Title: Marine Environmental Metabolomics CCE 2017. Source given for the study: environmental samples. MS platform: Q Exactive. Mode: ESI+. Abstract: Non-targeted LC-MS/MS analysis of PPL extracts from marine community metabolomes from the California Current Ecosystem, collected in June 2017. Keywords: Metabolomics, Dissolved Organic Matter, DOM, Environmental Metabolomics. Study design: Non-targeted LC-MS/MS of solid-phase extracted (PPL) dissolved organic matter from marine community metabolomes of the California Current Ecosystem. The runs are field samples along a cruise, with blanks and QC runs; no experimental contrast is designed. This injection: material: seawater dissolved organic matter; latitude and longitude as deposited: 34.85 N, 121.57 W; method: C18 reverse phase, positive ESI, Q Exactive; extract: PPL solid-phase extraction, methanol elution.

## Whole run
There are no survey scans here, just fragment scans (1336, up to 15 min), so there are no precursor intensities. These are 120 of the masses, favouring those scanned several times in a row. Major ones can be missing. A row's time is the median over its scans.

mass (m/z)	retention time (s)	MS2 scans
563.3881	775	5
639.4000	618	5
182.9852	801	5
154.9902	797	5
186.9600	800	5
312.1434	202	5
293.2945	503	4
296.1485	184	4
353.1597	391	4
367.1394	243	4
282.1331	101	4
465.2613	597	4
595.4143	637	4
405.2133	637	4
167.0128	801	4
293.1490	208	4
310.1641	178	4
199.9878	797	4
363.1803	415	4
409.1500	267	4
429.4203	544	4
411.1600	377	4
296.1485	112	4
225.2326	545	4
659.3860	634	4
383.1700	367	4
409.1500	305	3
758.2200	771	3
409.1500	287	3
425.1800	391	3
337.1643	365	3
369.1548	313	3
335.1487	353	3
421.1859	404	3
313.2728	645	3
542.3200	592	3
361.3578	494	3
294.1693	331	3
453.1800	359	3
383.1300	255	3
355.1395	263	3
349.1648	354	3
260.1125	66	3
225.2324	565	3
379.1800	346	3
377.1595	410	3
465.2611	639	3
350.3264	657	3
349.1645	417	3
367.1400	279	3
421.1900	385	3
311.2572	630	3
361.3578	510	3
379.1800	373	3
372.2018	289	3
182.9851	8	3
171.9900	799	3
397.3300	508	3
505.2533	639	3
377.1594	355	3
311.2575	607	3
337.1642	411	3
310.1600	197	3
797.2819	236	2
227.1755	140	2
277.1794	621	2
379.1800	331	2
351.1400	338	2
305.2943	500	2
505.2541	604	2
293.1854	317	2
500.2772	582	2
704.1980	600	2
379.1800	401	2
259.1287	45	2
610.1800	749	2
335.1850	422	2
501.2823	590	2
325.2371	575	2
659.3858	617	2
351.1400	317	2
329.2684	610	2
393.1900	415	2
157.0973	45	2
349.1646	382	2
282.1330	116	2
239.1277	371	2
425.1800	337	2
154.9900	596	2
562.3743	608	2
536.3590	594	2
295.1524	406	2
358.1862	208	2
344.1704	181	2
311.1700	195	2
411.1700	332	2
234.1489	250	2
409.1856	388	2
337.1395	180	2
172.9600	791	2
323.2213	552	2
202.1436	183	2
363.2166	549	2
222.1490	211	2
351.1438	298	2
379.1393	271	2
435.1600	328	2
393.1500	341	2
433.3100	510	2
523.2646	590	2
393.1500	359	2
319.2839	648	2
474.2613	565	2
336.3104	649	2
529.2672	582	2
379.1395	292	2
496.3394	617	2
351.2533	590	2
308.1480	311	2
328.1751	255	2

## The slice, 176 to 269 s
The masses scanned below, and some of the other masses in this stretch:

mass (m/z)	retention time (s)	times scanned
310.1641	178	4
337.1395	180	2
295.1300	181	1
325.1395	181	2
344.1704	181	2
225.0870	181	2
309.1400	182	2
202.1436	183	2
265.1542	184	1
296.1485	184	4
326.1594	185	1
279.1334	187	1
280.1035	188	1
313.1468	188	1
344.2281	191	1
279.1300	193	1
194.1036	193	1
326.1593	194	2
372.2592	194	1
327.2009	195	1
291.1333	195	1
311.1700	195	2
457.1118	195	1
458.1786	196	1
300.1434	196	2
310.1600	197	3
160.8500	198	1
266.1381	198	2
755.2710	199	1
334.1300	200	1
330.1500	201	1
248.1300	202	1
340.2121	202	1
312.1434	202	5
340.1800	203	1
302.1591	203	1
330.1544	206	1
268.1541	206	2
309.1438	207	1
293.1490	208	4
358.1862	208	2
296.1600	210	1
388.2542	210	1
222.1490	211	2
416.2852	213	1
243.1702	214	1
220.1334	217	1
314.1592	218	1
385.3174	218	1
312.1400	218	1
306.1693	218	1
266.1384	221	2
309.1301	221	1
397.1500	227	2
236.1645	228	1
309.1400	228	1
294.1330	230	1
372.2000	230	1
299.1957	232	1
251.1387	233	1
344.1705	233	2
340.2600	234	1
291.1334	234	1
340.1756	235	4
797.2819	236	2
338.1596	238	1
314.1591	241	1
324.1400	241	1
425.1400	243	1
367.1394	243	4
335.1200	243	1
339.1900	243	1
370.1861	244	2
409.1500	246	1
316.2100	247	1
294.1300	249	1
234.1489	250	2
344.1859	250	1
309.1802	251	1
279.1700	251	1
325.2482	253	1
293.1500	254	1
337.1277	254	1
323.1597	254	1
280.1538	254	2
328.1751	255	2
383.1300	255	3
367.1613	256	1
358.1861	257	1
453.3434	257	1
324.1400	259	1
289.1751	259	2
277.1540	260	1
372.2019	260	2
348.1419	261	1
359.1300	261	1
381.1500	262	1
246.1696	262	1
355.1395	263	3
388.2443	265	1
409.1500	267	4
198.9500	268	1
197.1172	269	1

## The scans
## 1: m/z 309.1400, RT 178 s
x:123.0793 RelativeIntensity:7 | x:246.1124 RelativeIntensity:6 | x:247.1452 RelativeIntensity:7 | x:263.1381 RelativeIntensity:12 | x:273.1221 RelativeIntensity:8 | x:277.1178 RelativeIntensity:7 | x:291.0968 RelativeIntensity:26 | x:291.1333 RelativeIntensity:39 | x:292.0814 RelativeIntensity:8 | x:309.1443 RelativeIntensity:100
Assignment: No confident match or formula.

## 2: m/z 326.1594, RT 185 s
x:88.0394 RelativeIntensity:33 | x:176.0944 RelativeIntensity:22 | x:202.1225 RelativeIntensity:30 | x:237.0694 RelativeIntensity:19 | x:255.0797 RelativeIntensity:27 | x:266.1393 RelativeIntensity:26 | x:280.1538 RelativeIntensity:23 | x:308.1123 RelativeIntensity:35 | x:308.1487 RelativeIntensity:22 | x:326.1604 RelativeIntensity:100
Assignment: Ion C16H24NO6+, likely [M+H]+ of C16H23NO6; structure open.
Annotated peaks:
  m/z 88.0394 C3H6NO2+
  m/z 202.1225 C13H16NO+
  m/z 266.1393 C14H20NO4+ (C2H4O2 lost)
  m/z 280.1538 C15H22NO4+ (CH2O2 lost)
  m/z 308.1487 C16H22NO5+ (H2O lost)
  m/z 326.1604 C16H24NO6+ precursor

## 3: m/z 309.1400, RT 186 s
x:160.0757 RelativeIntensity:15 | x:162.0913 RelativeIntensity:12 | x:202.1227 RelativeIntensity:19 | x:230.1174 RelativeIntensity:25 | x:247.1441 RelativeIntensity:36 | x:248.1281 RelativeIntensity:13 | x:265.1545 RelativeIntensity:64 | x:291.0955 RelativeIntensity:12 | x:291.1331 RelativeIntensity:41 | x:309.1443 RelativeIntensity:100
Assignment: Likely calcium adduct ion: CaC10H27N3O3S+.

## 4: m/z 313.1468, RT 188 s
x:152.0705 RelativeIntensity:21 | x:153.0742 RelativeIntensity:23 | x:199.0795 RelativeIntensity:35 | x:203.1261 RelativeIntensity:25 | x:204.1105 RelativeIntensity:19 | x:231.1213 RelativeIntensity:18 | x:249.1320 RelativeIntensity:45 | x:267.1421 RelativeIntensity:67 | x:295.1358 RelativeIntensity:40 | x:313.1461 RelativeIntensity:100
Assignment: Ion formula probably C15H22NO6+. The selected precursor is its M+1 isotope peak.

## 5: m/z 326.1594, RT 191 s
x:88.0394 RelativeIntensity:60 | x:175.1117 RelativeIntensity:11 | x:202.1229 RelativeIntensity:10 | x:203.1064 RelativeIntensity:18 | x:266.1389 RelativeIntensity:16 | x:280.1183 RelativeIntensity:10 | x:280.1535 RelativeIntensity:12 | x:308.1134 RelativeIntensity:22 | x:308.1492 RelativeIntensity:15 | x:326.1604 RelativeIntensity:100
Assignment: Ion C16H24NO6+, likely [M+H]+ of C16H23NO6; structure open.
Annotated peaks:
  m/z 88.0394 C3H6NO2+
  m/z 175.1117 C12H15O+
  m/z 202.1229 C13H16NO+
  m/z 203.1064 C13H15O2+
  m/z 266.1389 C14H20NO4+ (C2H4O2 lost)
  m/z 280.1183 C14H18NO5+ (C2H6O lost)
  m/z 308.1492 C16H22NO5+ (H2O lost)
  m/z 326.1604 C16H24NO6+ precursor

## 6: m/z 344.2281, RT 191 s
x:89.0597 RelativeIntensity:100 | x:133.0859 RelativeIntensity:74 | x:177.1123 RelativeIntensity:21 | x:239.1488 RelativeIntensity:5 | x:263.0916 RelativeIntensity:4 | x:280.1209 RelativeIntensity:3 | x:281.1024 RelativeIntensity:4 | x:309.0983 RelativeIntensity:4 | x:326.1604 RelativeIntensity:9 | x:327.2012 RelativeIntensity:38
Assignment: heptaethylene glycol, OCCOCCOCCOCCOCCOCCOCCO; C14H30O8, [M+NH4]+. No standard was run.
Possible structures for C14H30O8 [M+NH4]+ (probability):
  heptaethylene glycol, OCCOCCOCCOCCOCCOCCOCCO, p=0.93
  none of these, p=0.07
Annotated peaks:
  m/z 89.0597 C4H9O2+ (*CCOCCO)
  m/z 133.0859 C6H13O3+ (*CCOCCOCCO)
  m/z 177.1123 C8H17O4+ (*CCOCCOCCOCCO)
  m/z 239.1488 C10H23O6+ (*OCCOCCOCCOCCOCCO)
  m/z 327.2012 C14H31O8+ (NH3 lost)

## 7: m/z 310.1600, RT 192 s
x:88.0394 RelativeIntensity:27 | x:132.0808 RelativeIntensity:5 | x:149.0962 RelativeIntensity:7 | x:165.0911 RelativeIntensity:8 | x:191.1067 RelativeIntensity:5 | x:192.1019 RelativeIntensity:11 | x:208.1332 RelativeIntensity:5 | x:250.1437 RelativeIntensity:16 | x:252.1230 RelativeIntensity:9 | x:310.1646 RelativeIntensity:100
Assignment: Likely calcium adduct ion: CaC11H30N2O3S+.

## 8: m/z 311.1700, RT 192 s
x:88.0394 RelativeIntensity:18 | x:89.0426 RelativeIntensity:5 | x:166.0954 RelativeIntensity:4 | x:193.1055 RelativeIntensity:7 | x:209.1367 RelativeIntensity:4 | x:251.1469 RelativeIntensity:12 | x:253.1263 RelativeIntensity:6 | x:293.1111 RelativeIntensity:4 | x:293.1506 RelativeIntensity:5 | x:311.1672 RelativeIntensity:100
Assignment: Low-mass fragments fit 88.0394 C3H6NO2+.

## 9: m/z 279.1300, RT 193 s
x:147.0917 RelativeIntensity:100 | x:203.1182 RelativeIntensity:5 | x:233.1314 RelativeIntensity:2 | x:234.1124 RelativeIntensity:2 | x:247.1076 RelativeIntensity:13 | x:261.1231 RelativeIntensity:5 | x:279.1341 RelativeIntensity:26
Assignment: Tentative formulas, best first: C9H19N4O6+, score 0.10.

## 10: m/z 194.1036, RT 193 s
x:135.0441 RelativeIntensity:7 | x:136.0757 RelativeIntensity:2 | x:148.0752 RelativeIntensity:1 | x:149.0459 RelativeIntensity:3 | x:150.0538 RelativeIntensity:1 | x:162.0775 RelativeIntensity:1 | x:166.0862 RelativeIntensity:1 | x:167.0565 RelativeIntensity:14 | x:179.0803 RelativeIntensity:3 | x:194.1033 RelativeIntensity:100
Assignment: Reads as siloxane background ion.

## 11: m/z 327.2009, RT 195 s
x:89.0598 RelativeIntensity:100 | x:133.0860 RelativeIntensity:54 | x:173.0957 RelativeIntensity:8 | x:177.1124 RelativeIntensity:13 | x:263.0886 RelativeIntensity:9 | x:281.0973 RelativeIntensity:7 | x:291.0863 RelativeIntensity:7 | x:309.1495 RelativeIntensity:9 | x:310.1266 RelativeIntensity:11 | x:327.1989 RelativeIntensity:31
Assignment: Comes out with scan 6, and together they fit one molecule, C14H30O8, as [M+NH4]+ there and [M+H]+ here. [M+H]+ of C14H30O8; a weak lead is heptaethylene glycol, OCCOCCOCCOCCOCCOCCOCCO or something close to it.
Possible structures for C14H30O8 [M+H]+ (probability):
  heptaethylene glycol, OCCOCCOCCOCCOCCOCCOCCO, p=0.14
  none of these, p=0.86
Annotated peaks:
  m/z 89.0598 C4H9O2+
  m/z 133.0860 C6H13O3+
  m/z 173.0957 C12H13O+
  m/z 177.1124 C8H17O4+
  m/z 327.1989 C14H31O8+ precursor

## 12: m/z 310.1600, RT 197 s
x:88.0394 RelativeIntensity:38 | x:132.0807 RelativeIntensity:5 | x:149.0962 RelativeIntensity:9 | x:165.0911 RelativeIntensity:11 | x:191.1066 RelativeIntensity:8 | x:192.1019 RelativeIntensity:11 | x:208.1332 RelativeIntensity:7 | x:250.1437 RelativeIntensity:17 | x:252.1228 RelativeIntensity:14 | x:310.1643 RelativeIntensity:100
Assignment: Likely calcium adduct ion: CaC11H30N2O3S+.

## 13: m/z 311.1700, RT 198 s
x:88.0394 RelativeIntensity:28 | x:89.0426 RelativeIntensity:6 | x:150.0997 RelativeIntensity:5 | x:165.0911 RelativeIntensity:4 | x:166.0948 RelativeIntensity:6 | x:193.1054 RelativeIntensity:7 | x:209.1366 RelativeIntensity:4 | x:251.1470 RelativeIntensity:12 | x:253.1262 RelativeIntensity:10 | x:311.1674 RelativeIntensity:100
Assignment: Low-mass fragments fit 88.0394 C3H6NO2+.

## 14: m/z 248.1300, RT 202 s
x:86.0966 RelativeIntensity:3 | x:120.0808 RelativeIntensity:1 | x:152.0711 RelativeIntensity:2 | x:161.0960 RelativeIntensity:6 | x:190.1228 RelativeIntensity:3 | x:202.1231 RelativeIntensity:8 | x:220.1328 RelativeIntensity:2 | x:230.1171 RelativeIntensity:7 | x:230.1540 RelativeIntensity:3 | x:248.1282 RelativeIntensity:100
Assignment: Low-mass fragments fit 152.0711 C8H10NO2+, 120.0808 C8H10N+, 86.0966 C5H12N+. Possible markers: 120.0808 (phenylalanine immonium), 86.0966 (leucine or isoleucine immonium).

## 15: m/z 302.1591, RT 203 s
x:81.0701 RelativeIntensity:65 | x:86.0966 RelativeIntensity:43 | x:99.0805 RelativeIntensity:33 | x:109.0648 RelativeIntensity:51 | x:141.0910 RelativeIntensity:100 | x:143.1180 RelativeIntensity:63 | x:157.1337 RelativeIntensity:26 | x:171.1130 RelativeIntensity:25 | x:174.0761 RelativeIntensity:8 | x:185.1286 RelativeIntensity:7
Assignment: Losses from the precursor: C8H13NO5 to 99.0805. Low-mass fragments fit 171.1130 C8H15N2O2+, 157.1337 C8H17N2O+, 143.1180 C7H15N2O+, 141.0910 C8H13O2+, 109.0648 C7H9O+, 99.0805 C6H11O+, 86.0966 C5H12N+, 81.0701 C6H9+. Possible markers: 86.0966 (leucine or isoleucine immonium).

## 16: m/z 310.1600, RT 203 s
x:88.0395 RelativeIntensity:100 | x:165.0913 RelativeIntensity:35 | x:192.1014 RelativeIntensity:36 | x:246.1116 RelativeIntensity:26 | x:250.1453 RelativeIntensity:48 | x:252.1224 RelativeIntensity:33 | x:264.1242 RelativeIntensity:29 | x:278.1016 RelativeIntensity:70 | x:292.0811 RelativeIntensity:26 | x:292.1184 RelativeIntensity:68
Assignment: Low-mass fragments fit 165.0913 C10H13O2+, 88.0395 C3H6NO2+.

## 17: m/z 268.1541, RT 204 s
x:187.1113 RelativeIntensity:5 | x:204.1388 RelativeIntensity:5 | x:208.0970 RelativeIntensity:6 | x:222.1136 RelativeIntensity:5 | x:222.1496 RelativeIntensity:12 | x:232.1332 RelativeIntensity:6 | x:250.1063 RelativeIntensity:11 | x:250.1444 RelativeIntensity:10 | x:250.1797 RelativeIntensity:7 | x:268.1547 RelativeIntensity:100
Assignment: Ion formula probably C14H22NO4+.
Annotated peaks:
  m/z 187.1113 C13H15O+
  m/z 204.1388 C13H18NO+ (CH2O2 + H2O lost)
  m/z 208.0970 C11H14NO3+ (C3H8O lost)
  m/z 222.1136 C12H16NO3+ (C2H6O lost)
  m/z 222.1496 C13H20NO2+ (CH2O2 lost)
  m/z 232.1332 C14H18NO2+ (2 H2O lost)
  m/z 250.1444 C14H20NO3+ (H2O lost)
  m/z 268.1547 C14H22NO4+ precursor

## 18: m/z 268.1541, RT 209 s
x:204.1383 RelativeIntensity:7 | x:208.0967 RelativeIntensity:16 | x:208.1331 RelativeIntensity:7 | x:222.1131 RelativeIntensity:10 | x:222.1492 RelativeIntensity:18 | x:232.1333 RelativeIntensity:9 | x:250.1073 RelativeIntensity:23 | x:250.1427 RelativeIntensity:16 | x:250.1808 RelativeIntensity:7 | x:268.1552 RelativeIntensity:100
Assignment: Ion formula probably C14H22NO4+.
Annotated peaks:
  m/z 204.1383 C13H18NO+ (CH2O2 + H2O lost)
  m/z 208.0967 C11H14NO3+ (C3H8O lost)
  m/z 208.1331 C12H18NO2+ (C2H4O2 lost)
  m/z 222.1131 C12H16NO3+ (C2H6O lost)
  m/z 222.1492 C13H20NO2+ (CH2O2 lost)
  m/z 232.1333 C14H18NO2+ (2 H2O lost)
  m/z 268.1552 C14H22NO4+ precursor

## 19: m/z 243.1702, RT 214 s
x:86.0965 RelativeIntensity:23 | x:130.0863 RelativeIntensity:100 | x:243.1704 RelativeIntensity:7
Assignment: Ion C12H23N2O3+, likely [M+H]+ of C12H22N2O3; structure open.
Possible structures for C12H22N2O3 [M+H]+ (probability):
  CCC(C)C(N)C(=O)N1CCCC1C(=O)OC (in silico), p=0.10
  none of these, p=0.90
Annotated peaks:
  m/z 86.0965 C5H12N+
  m/z 130.0863 C6H12NO2+
  m/z 243.1704 C12H23N2O3+ precursor

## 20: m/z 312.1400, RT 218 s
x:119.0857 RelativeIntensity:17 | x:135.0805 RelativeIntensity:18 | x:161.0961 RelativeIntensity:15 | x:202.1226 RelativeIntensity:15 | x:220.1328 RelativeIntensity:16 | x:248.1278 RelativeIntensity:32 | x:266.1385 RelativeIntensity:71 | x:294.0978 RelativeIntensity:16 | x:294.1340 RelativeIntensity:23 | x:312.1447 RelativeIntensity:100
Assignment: Low-mass fragments fit 135.0805 C9H11O+, 119.0857 C9H11+.

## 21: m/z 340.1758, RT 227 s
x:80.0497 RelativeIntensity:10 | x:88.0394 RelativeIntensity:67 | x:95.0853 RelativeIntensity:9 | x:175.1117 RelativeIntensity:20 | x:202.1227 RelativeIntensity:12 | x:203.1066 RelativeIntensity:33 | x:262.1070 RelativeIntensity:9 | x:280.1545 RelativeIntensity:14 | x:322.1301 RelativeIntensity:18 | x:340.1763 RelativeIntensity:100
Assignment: Ion C17H26NO6+, likely [M+H]+ of C17H25NO6; structure open.
Annotated peaks:
  m/z 80.0497 C5H6N+
  m/z 88.0394 C3H6NO2+
  m/z 95.0853 C7H11+
  m/z 175.1117 C12H15O+
  m/z 202.1227 C13H16NO+
  m/z 203.1066 C13H15O2+
  m/z 262.1070 C14H16NO4+
  m/z 280.1545 C15H22NO4+ (C2H4O2 lost)
  m/z 340.1763 C17H26NO6+ precursor

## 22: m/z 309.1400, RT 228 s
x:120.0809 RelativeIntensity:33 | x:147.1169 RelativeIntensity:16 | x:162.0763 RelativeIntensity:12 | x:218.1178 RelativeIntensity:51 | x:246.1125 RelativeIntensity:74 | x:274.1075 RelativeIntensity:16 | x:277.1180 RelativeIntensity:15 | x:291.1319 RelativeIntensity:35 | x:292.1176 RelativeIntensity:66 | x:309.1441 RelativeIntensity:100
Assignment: Likely calcium adduct ion: CaC10H27N3O3S+.

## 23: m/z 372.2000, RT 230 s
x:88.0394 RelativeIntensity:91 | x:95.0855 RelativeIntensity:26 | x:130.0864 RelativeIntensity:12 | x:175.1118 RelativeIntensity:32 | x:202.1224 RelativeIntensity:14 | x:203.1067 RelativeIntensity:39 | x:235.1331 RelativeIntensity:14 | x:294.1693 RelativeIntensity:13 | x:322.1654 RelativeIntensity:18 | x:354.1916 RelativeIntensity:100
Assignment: Ion C18H30NO7+, likely [M+H]+ of C18H29NO7; structure open.
Annotated peaks:
  m/z 88.0394 C3H6NO2+
  m/z 95.0855 C7H11+
  m/z 130.0864 C6H12NO2+
  m/z 175.1118 C12H15O+
  m/z 202.1224 C13H16NO+
  m/z 203.1067 C13H15O2+
  m/z 235.1331 C14H19O3+
  m/z 294.1693 C16H24NO4+ (C2H6O3 lost)
  m/z 322.1654 C17H24NO5+
  m/z 354.1916 C18H28NO6+ (H2O lost)

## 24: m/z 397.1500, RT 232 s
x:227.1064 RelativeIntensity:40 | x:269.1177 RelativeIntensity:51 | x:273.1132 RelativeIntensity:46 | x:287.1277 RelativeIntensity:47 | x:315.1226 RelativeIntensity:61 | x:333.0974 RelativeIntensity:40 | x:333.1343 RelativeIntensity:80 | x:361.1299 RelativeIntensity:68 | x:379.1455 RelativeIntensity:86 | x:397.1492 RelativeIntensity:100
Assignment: Ion C19H25O9+, likely [M+H]+ of C19H24O9; structure open.
Annotated peaks:
  m/z 227.1064 C15H15O2+
  m/z 269.1177 C17H17O3+
  m/z 273.1132 C16H17O4+
  m/z 287.1277 C17H19O4+
  m/z 315.1226 C18H19O5+
  m/z 333.0974 C17H17O7+
  m/z 333.1343 C18H21O6+ (CH2O2 + H2O lost)
  m/z 397.1492 C19H25O9+ precursor

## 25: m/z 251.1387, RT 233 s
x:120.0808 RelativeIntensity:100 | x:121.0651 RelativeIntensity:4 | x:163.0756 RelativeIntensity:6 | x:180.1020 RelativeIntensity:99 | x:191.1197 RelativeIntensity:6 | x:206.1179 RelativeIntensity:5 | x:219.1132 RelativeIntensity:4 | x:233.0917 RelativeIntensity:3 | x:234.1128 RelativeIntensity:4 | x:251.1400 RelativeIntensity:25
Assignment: [M+H]+ of C13H18N2O3; a weak lead is COC(=O)C(Cc1ccccc1)NC(=O)C(C)N or something close to it. Class: Carboxylic acids and derivatives.
Annotated peaks:
  m/z 120.0808 C8H10N+
  m/z 163.0756 C10H11O2+ (C3H8N2O lost)
  m/z 180.1020 C10H14NO2+ (C3H5NO lost)
  m/z 206.1179 C12H16NO2+ (CH3NO lost)
  m/z 219.1132 C12H15N2O2+ (CH4O lost)
  m/z 234.1128 C13H16NO3+ (NH3 lost)
  m/z 251.1400 C13H19N2O3+ precursor

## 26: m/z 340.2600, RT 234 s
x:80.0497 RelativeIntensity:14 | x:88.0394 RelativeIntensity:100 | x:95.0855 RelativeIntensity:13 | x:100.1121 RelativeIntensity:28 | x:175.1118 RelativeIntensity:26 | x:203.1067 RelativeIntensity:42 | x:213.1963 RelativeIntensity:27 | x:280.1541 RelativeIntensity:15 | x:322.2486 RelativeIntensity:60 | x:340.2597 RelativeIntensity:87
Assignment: Ion C18H34N3O3+, likely [M+H]+ of C18H33N3O3; structure open. A better scan would help confirm this.
Possible structures for C18H33N3O3 [M+H]+ (probability):
  O=C1CCCCCNC(=O)CCCCC(=O)NCCCCCCN1 (in silico), p=0.14
  O=C1CCCCCNC(=O)CCCCCNC(=O)CCCCCN1, p=0.10
  none of these, p=0.76
Annotated peaks:
  m/z 80.0497 C5H6N+
  m/z 88.0394 C3H6NO2+
  m/z 95.0855 C7H11+
  m/z 100.1121 C6H14N+
  m/z 175.1118 C12H15O+
  m/z 213.1963 C12H25N2O+
  m/z 322.2486 C18H32N3O2+ (H2O lost)
  m/z 340.2597 C18H34N3O3+ precursor

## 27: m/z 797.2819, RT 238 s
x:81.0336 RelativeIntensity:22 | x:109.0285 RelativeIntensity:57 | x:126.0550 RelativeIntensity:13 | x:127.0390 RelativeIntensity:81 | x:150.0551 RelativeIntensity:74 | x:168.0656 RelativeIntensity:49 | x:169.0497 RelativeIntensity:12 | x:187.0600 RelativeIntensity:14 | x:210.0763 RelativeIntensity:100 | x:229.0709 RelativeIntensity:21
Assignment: Ion formula probably C32H49N2O21+.
Annotated peaks:
  m/z 81.0336 C5H5O+
  m/z 109.0285 C6H5O2+
  m/z 126.0550 C6H8NO2+
  m/z 127.0390 C6H7O3+
  m/z 150.0551 C8H8NO2+
  m/z 168.0656 C8H10NO3+
  m/z 169.0497 C8H9O4+
  m/z 187.0600 C8H11O5+
  m/z 210.0763 C10H12NO4+
  m/z 229.0709 C10H13O6+

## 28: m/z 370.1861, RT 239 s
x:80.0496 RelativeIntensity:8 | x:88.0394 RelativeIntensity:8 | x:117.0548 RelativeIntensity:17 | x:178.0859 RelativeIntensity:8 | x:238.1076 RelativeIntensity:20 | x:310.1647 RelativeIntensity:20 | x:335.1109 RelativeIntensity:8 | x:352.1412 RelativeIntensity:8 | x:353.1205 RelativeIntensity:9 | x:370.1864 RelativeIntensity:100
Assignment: Ion formula probably C18H28NO7+.
Annotated peaks:
  m/z 80.0496 C5H6N+
  m/z 88.0394 C3H6NO2+
  m/z 117.0548 C5H9O3+
  m/z 178.0859 C10H12NO2+
  m/z 238.1076 C12H16NO4+
  m/z 310.1647 C16H24NO5+ (C2H4O2 lost)
  m/z 370.1864 C18H28NO7+ precursor

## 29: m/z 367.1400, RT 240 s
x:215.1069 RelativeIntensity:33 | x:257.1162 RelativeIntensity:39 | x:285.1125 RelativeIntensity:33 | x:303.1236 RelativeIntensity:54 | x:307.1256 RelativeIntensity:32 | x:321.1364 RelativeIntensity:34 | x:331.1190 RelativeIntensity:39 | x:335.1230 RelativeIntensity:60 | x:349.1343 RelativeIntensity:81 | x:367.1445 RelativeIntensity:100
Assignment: Losses from the precursor: 2 H2O to 331.1190, CH2O2 + H2O to 303.1236.

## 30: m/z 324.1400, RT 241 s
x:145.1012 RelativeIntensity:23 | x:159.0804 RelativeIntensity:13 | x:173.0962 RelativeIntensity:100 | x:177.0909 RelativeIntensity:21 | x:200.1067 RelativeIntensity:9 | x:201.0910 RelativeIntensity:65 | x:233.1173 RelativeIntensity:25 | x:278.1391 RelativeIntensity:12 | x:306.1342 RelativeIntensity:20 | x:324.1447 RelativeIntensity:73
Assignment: Likely calcium adduct ion: CaC16H27NOCl+.

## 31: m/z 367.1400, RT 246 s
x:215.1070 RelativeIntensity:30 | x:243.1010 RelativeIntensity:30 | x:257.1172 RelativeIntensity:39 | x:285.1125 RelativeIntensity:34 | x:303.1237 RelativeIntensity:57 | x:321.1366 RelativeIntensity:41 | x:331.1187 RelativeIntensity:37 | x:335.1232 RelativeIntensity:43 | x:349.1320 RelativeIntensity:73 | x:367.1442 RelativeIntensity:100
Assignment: Losses from the precursor: 2 H2O to 331.1187, CH2O2 + H2O to 303.1237.

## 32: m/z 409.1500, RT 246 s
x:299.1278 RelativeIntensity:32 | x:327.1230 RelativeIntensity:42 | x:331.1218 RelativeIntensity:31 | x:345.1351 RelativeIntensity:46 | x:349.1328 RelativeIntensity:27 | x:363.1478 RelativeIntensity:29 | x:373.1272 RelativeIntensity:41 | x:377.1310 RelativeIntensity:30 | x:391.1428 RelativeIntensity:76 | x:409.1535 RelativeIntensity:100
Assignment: Losses from the precursor: CH2O2 + H2O to 345.1351.

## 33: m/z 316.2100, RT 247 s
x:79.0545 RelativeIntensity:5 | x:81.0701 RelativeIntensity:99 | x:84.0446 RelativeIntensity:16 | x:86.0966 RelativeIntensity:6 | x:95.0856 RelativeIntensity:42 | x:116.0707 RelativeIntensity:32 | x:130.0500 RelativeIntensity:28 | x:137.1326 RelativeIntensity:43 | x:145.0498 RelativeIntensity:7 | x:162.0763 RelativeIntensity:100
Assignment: Ion C16H30NO5+, likely [M+H]+ of C16H29NO5; structure open.
Annotated peaks:
  m/z 79.0545 C6H7+
  m/z 81.0701 C6H9+
  m/z 84.0446 C4H6NO+
  m/z 86.0966 C5H12N+
  m/z 95.0856 C7H11+
  m/z 116.0707 C5H10NO2+
  m/z 130.0500 C5H8NO3+
  m/z 137.1326 C10H17+
  m/z 145.0498 C6H9O4+
  m/z 162.0763 C6H12NO4+

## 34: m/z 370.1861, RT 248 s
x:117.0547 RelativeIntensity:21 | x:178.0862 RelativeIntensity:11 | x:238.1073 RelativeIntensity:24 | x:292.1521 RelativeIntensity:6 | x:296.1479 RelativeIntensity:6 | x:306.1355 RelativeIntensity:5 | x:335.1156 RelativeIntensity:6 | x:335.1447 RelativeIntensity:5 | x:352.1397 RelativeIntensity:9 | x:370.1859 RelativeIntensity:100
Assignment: Ion formula probably C18H28NO7+. A better scan would help confirm this.
Annotated peaks:
  m/z 117.0547 C5H9O3+
  m/z 178.0862 C10H12NO2+
  m/z 238.1073 C12H16NO4+
  m/z 370.1859 C18H28NO7+ precursor

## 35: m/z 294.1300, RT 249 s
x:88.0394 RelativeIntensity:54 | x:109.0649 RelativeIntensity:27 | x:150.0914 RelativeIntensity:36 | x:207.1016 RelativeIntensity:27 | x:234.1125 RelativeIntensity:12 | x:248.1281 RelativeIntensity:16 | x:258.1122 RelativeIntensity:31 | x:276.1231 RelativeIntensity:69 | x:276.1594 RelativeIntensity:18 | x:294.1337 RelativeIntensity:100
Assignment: Low-mass fragments fit 150.0914 C9H12NO+, 109.0649 C7H9O+, 88.0394 C3H6NO2+.

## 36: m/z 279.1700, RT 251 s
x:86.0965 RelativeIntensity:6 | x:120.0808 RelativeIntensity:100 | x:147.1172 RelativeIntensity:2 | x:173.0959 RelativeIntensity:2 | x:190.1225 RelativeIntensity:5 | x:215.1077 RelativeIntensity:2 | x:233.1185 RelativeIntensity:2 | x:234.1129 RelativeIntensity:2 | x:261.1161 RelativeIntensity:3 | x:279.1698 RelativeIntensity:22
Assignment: [M+H]+ of C15H22N2O3; a weak lead is H-Phe-Leu-OH, CC(C)CC(NC(=O)C(N)Cc1ccccc1)C(=O)O or something close to it.
Annotated peaks:
  m/z 86.0965 C5H12N+
  m/z 120.0808 C8H10N+
  m/z 190.1225 C12H16NO+ (C3H7NO2 lost)
  m/z 279.1698 C15H23N2O3+ precursor

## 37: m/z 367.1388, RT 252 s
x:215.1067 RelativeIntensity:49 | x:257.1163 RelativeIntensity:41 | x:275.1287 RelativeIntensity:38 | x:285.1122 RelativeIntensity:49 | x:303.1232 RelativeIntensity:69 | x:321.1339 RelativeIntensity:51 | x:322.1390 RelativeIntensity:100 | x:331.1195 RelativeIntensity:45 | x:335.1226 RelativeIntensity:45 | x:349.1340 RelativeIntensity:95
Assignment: Losses from the precursor: CH2O2 to 321.1339, CH2O2 + H2O to 303.1232.

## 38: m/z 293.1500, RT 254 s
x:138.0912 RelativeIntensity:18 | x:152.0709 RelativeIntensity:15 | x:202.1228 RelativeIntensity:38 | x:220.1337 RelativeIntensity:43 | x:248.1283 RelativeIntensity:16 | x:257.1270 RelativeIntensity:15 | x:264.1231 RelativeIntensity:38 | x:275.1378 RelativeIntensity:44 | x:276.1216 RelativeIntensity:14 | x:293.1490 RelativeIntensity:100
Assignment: Ion C15H21N2O4+, likely [M+H]+ of C15H20N2O4; structure open.
Annotated peaks:
  m/z 138.0912 C8H12NO+
  m/z 152.0709 C8H10NO2+
  m/z 202.1228 C13H16NO+ (C2H5NO3 lost)
  m/z 220.1337 C13H18NO2+ (C2H3NO2 lost)
  m/z 248.1283 C14H18NO3+ (CH3NO lost)
  m/z 264.1231 C14H18NO4+ (CH3N lost)
  m/z 293.1490 C15H21N2O4+ precursor

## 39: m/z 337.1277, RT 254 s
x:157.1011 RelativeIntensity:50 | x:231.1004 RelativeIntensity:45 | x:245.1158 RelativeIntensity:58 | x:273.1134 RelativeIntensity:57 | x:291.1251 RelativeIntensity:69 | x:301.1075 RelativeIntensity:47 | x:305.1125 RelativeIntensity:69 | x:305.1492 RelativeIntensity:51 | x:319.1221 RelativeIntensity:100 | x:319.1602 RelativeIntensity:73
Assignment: Ion formula probably C17H21O7+.
Annotated peaks:
  m/z 157.1011 C12H13+
  m/z 301.1075 C17H17O5+ (2 H2O lost)

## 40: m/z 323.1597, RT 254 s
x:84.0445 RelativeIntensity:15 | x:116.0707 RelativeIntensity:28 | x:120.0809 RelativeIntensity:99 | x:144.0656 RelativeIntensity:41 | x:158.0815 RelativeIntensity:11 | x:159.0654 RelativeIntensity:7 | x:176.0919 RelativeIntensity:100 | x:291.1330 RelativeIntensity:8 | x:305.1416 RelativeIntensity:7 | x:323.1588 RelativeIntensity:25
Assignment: [M+H]+ of C16H22N2O5; probably COC(=O)CCC(NC(=O)C(N)Cc1ccccc1)C(=O)OC or a near isomer.
Annotated peaks:
  m/z 84.0445 C4H6NO+
  m/z 116.0707 C5H10NO2+
  m/z 120.0809 C8H10N+
  m/z 144.0656 C6H10NO3+
  m/z 158.0815 C7H12NO3+
  m/z 159.0654 C7H11O4+
  m/z 176.0919 C7H14NO4+
  m/z 323.1588 C16H23N2O5+ precursor

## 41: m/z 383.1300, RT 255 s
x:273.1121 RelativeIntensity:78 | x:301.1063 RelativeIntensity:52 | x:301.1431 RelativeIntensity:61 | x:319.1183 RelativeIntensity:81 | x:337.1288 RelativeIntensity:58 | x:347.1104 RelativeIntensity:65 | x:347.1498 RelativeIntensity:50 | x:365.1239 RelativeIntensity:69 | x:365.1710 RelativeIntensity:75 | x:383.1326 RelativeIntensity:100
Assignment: Likely calcium adduct ion: CaC18H28O4Cl+.

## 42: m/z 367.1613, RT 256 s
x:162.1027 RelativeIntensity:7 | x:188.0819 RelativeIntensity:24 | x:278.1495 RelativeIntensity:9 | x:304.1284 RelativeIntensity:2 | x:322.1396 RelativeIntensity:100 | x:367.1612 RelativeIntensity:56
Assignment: Ion formula probably C16H23N4O6+.
Annotated peaks:
  m/z 162.1027 C9H12N3+
  m/z 188.0819 C10H10N3O+
  m/z 278.1495 C14H20N3O3+ (C2H3NO3 lost)
  m/z 322.1396 C15H20N3O5+ (CH3NO lost)
  m/z 367.1612 C16H23N4O6+ precursor

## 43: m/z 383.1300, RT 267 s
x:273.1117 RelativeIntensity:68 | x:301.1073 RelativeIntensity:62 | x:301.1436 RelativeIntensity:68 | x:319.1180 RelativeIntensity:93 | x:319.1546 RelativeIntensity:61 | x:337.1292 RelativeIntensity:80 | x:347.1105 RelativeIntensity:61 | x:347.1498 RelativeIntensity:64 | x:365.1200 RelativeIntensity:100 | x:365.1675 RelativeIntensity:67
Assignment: Likely calcium adduct ion: CaC18H28O4Cl+.

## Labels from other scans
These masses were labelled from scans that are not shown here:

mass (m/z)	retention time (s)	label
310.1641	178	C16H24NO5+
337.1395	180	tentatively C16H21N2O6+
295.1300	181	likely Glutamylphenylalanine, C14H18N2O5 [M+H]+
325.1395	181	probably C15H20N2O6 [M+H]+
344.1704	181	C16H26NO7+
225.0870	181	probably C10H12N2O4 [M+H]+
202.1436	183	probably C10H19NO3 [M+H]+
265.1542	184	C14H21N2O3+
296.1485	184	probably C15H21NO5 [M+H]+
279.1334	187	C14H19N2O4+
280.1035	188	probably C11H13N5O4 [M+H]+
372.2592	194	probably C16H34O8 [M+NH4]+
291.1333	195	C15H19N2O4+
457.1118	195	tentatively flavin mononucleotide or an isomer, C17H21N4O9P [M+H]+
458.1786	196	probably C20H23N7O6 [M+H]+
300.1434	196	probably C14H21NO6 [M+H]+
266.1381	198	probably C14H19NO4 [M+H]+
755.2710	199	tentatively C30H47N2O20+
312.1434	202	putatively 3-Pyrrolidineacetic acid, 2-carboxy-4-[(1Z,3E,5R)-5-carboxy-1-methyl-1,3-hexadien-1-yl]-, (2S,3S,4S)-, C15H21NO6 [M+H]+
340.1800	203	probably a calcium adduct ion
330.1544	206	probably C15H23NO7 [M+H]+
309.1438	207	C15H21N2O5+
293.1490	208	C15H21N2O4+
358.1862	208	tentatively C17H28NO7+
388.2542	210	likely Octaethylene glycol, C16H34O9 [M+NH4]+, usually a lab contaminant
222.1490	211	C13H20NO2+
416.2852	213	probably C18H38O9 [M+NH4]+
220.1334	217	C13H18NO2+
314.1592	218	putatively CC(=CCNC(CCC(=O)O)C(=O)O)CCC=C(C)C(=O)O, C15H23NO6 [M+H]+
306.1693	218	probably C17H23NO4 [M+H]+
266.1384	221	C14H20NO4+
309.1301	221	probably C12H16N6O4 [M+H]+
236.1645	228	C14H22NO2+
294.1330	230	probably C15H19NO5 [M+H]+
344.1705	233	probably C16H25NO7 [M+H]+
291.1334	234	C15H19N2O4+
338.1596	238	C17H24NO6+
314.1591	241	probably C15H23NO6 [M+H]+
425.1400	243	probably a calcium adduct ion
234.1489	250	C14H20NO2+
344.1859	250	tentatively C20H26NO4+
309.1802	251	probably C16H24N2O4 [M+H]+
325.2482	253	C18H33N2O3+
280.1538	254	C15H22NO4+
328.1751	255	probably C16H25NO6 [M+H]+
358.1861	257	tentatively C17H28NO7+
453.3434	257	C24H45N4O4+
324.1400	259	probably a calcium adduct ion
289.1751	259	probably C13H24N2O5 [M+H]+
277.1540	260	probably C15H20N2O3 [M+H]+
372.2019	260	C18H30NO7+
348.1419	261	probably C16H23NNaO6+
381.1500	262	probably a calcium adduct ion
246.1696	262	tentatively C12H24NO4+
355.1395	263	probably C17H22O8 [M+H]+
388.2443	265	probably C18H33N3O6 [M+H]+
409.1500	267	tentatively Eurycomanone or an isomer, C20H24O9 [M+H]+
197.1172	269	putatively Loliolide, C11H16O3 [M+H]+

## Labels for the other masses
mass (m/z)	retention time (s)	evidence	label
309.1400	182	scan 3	probably a calcium adduct ion
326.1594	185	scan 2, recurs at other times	probably C16H23NO6 [M+H]+ (perhaps background, or a peak's tail)
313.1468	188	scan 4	perhaps an isotope peak of C15H22NO6+
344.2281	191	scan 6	heptaethylene glycol, C14H30O8 [M+NH4]+, usually a lab contaminant
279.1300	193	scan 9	unknown
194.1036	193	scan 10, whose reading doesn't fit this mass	unknown
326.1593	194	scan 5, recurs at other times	probably C16H23NO6 [M+H]+ (perhaps background, or a peak's tail)
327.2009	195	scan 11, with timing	probably [M+H]+ of the molecule that gives 344.2281 (heptaethylene glycol), usually a lab contaminant
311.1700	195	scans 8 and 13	unknown
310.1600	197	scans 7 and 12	probably a calcium adduct ion
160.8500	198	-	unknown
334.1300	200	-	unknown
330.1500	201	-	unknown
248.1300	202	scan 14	unknown
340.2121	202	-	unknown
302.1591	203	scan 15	unknown
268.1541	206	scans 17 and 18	tentatively C14H22NO4+
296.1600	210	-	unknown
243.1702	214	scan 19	probably C12H22N2O3 [M+H]+
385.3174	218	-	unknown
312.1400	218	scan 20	unknown
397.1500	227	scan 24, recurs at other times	probably C19H24O9 [M+H]+ (perhaps background, or a peak's tail)
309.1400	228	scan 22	probably a calcium adduct ion
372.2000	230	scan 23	probably C18H29NO7 [M+H]+
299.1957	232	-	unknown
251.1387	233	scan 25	tentatively COC(=O)C(Cc1ccccc1)NC(=O)C(C)N or an isomer, C13H18N2O3 [M+H]+
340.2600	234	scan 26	probably C18H33N3O3 [M+H]+
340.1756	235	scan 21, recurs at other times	probably C17H25NO6 [M+H]+ (perhaps background, or a peak's tail)
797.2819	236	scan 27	tentatively C32H49N2O21+
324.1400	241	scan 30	probably a calcium adduct ion
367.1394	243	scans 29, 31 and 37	unknown
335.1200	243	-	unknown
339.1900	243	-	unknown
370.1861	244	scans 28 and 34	tentatively C18H28NO7+
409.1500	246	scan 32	unknown
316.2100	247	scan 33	probably C16H29NO5 [M+H]+
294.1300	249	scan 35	unknown
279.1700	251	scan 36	tentatively H-Phe-Leu-OH or an isomer, C15H22N2O3 [M+H]+
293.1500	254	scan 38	probably C15H20N2O4 [M+H]+
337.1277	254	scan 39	tentatively C17H21O7+
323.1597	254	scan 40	likely COC(=O)CCC(NC(=O)C(N)Cc1ccccc1)C(=O)OC or an isomer, C16H22N2O5 [M+H]+
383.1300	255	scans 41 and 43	probably a calcium adduct ion
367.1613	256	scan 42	tentatively C16H23N4O6+
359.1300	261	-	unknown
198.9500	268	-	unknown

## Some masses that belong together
- At 191 s, 2 masses probably come from one molecule, heptaethylene glycol (C14H30O8), usually a lab contaminant: 344.2281 [M+NH4]+ and 327.2009 [M+H]+.